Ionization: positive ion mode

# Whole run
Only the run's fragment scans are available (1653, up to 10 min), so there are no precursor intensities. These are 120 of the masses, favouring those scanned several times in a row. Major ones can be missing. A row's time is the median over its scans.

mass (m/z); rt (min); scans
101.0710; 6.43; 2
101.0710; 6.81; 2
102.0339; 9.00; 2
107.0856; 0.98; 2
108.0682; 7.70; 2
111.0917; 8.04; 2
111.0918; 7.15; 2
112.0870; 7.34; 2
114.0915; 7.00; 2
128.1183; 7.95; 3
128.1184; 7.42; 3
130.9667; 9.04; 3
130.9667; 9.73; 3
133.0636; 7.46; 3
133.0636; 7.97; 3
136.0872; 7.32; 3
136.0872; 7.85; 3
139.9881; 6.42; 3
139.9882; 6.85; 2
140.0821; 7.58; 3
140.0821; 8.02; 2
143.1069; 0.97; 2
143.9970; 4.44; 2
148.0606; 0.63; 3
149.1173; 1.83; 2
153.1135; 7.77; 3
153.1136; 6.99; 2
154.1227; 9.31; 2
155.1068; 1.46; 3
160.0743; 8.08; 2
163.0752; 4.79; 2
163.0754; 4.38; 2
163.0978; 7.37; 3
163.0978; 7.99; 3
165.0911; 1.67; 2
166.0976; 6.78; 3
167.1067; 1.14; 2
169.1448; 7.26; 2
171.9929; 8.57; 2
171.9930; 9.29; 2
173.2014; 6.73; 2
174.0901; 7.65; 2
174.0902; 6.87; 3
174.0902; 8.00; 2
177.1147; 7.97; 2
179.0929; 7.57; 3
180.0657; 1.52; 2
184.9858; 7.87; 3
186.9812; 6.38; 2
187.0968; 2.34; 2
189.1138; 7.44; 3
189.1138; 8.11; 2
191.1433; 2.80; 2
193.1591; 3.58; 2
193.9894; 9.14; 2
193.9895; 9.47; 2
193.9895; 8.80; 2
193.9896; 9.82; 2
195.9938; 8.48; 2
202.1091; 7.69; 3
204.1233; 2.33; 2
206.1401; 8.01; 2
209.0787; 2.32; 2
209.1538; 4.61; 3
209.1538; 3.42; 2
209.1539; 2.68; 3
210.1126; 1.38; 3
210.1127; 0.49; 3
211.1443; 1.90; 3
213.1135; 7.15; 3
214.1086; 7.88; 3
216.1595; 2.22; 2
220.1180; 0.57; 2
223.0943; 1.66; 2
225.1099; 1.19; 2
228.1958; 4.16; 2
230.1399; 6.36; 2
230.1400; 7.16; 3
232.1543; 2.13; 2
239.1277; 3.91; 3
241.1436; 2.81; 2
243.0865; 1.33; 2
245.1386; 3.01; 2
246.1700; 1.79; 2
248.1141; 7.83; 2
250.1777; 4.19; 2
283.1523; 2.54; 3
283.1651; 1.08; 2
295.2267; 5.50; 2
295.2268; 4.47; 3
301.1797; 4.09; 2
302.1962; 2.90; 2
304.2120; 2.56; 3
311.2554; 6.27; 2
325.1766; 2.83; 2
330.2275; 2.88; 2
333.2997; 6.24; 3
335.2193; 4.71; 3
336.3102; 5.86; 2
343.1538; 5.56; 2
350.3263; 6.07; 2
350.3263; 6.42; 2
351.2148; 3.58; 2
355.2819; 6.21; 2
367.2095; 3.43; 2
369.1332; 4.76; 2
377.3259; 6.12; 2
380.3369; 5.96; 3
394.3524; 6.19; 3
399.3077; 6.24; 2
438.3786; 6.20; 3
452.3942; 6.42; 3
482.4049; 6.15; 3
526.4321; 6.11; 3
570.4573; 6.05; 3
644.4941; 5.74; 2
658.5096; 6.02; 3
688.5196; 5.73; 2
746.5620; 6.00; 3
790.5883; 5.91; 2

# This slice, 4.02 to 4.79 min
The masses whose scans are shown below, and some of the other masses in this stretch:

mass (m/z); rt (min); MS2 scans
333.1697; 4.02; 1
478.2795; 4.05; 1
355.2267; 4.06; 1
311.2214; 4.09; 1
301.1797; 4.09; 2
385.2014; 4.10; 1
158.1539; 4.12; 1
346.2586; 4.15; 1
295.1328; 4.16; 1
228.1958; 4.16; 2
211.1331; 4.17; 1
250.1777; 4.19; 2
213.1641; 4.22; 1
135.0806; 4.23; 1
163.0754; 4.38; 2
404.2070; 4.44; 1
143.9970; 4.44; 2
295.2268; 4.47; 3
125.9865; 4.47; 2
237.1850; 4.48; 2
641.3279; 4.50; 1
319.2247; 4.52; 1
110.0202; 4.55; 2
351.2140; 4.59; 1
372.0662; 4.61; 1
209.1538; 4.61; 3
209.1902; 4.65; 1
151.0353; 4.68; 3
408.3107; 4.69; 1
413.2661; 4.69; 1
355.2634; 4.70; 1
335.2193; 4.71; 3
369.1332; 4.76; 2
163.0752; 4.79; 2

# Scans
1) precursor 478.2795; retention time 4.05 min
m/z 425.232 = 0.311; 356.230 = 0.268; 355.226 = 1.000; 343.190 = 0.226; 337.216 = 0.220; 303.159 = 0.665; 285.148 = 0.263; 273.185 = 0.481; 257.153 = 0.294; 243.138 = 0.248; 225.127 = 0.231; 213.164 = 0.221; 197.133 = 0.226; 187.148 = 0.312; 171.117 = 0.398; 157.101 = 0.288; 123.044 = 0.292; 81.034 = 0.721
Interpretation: Fragment formulas: 355.226 C23H31O3+, 303.159 C18H23O4+, 273.185 C18H25O2+, 81.034 C5H5O+. Ion C26H40NO7+, likely [M+NH4]+ of C26H36O7; structure open. Estimated probability 0.94.

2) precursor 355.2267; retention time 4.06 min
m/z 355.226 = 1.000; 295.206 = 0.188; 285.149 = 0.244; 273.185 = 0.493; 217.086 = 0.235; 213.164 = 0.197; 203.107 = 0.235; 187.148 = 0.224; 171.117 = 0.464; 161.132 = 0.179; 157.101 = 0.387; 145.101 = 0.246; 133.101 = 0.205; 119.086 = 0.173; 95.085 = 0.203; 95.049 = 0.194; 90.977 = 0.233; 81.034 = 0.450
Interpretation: Fragments: 273.185 C18H25O2+, 171.117 C13H15+, 157.101 C12H13+, 81.034 C5H5O+. Ion formula C23H31O3+; adduct and structure open. Estimated probability 0.98.

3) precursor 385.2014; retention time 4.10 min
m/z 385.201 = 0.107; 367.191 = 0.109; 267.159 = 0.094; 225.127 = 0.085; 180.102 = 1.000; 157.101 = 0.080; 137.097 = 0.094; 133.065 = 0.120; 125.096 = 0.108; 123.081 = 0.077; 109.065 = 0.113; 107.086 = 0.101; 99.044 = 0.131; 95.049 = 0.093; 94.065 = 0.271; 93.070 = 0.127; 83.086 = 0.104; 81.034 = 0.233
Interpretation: Losses from the precursor: H2O to 367.191. By mass alone: 109.065 C7H9O+, 99.044 C5H7O2+, 94.065 C6H8N+, 93.070 C7H9+, 81.034 C5H5O+. No formula scored well. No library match.

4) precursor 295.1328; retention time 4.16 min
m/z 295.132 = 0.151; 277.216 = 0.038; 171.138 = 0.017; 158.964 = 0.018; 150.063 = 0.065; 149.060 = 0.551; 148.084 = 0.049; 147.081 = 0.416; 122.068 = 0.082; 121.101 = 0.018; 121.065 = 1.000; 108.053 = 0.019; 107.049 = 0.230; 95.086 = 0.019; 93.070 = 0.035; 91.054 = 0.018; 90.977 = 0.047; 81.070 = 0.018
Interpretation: Fragments: 149.060 C9H9O2+, 147.081 C10H11O+, 121.065 C8H9O+. Ion formula C19H19O3+; adduct and structure open. Estimated probability 0.94.

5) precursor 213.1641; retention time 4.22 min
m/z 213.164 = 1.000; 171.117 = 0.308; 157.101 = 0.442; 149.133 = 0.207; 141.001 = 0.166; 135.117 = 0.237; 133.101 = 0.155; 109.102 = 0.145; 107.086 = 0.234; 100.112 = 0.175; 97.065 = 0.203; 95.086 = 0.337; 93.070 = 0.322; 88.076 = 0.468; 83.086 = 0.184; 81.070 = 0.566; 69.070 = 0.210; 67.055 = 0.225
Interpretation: Losses from the precursor: C3H6 to 171.117, C4H8 to 157.101, C6H6 to 135.117. Best ion formula, uncertain: C16H21+. Estimated probability 0.63.

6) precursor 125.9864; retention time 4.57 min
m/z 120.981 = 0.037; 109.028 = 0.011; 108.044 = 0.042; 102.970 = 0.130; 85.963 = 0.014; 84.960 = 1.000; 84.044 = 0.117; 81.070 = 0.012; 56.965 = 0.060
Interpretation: Probably not a sample metabolite as such: calcium adduct ion, CaC3H4NO2+. Estimated probability 0.65.

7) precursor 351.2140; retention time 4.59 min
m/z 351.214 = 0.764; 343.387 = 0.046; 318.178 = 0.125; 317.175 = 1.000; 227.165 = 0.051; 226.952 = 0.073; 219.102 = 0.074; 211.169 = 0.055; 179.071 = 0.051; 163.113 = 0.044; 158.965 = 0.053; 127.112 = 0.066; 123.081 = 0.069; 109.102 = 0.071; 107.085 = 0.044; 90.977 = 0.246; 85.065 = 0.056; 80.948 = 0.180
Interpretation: Ion formula C18H32NaO5+; adduct and structure open. Another ion of the same compound would help confirm this.

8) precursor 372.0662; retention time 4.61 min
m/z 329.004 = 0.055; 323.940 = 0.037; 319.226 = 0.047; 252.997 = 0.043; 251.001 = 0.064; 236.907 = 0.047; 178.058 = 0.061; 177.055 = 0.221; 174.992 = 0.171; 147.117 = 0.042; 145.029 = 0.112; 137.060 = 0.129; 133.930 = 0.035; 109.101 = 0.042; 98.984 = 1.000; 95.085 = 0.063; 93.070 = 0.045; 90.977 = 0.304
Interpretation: Reads as inorganic or metal-containing ion. This scan alone may not settle the call. Estimated probability 0.78.

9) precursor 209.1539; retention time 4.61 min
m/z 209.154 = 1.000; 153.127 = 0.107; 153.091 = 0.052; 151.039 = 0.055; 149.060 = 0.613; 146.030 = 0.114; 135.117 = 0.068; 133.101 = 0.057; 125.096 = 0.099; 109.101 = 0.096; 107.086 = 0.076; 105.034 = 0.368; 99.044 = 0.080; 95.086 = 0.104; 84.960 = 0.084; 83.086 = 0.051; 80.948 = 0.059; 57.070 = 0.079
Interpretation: Fragments: 153.127 C10H17O+, 125.096 C8H13O+, 105.034 C7H5O+, 95.086 C7H11+. Best ion formula, uncertain: C13H21O2+. Estimated probability 0.67.

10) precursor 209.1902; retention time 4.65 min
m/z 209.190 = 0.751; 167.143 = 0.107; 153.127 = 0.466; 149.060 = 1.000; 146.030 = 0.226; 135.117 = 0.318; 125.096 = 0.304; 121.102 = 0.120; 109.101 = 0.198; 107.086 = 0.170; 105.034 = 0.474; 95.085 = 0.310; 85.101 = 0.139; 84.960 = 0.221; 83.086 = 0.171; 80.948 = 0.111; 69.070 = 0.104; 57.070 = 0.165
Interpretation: Losses from the precursor: C3H6 to 167.143, C4H8 to 153.127. Assigned product ions: 153.127 C10H17O+, 135.117 C10H15+, 95.085 C7H11+. Ion formula C14H25O+; adduct and structure open. Estimated probability 1.00.

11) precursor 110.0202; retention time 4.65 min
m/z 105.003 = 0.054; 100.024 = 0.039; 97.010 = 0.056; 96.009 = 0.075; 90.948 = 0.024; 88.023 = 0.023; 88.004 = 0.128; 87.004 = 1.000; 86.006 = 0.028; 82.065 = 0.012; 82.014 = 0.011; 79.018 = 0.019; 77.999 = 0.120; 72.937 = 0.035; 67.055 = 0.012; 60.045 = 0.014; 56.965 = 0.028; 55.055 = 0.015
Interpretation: Reads as inorganic or metal-containing ion. Estimated probability 0.91.

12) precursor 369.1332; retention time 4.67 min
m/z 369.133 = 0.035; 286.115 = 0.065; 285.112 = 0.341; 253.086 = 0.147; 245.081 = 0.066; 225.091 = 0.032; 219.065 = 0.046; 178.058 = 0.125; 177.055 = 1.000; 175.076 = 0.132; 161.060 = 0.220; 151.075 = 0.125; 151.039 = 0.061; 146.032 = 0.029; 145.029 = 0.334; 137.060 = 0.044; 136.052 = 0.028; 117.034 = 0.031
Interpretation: Assigned ions: 285.112 C17H17O4+, 177.055 C10H9O3+, 145.029 C9H5O2+. Likely curcumin, COc1cc(C=CC(=O)CC(=O)C=Cc2ccc(O)c(OC)c2)ccc1O (C21H20O6, [M+H]+). Estimated probability 0.87.
Chance of each structure for C21H20O6 [M+H]+: curcumin, COc1cc(C=CC(=O)CC(=O)C=Cc2ccc(O)c(OC)c2)ccc1O: 87%; none of these: 13%

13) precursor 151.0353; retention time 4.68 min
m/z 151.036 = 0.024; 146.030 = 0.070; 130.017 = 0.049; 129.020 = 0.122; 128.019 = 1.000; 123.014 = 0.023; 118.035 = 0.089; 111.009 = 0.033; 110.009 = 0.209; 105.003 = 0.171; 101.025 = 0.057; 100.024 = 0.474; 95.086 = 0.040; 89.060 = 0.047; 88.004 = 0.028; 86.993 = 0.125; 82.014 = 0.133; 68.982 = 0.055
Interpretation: Probably not a sample metabolite as such: magnesium adduct ion, MgC5H7N2O2+. Estimated probability 0.79.

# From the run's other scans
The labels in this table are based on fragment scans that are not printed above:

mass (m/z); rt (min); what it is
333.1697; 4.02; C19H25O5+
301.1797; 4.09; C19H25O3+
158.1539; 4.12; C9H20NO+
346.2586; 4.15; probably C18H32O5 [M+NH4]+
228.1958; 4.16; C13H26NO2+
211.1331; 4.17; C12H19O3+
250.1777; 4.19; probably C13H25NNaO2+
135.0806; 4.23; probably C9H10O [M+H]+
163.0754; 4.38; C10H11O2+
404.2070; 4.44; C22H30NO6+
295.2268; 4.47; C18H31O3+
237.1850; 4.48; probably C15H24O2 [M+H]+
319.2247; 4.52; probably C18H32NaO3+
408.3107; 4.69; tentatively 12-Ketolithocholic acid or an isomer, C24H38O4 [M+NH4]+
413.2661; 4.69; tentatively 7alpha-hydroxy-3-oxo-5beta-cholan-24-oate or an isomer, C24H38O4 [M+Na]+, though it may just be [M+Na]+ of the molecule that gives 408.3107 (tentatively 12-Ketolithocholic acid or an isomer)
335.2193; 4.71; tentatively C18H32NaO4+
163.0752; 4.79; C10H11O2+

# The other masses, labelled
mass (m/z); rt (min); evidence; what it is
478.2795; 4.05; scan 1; probably C26H36O7 [M+NH4]+
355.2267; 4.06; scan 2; C23H31O3+
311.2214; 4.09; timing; probably [M+H-H2O]+ of the molecule that gives 346.2586 (C18H32O5)
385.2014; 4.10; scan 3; unlabelled
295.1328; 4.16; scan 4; C19H19O3+
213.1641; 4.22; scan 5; tentatively C16H21+
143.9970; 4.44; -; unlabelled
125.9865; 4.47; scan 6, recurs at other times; probably a calcium adduct ion (perhaps background, or a peak's tail)
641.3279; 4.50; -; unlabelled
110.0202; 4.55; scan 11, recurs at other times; probably an inorganic or metal-containing ion (perhaps background, or a peak's tail)
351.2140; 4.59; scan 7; probably C18H32NaO5+
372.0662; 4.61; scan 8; probably an inorganic or metal-containing ion
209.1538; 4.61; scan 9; tentatively C13H21O2+
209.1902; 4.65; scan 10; C14H25O+
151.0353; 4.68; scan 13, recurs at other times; probably a magnesium adduct ion (perhaps background, or a peak's tail)
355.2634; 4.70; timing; probably [M+H-2H2O]+ of the molecule that gives 408.3107 (tentatively 12-Ketolithocholic acid or an isomer)
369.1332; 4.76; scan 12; likely curcumin, C21H20O6 [M+H]+

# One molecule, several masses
- At 4.15 min, 2 masses probably come from one molecule, C18H32O5: 346.2586 [M+NH4]+ and 311.2214 [M+H-H2O]+.
- At 4.69 min, 2 masses probably come from one molecule, tentatively 12-Ketolithocholic acid or an isomer (C24H38O4): 408.3107 [M+NH4]+ and 355.2634 [M+H-2H2O]+.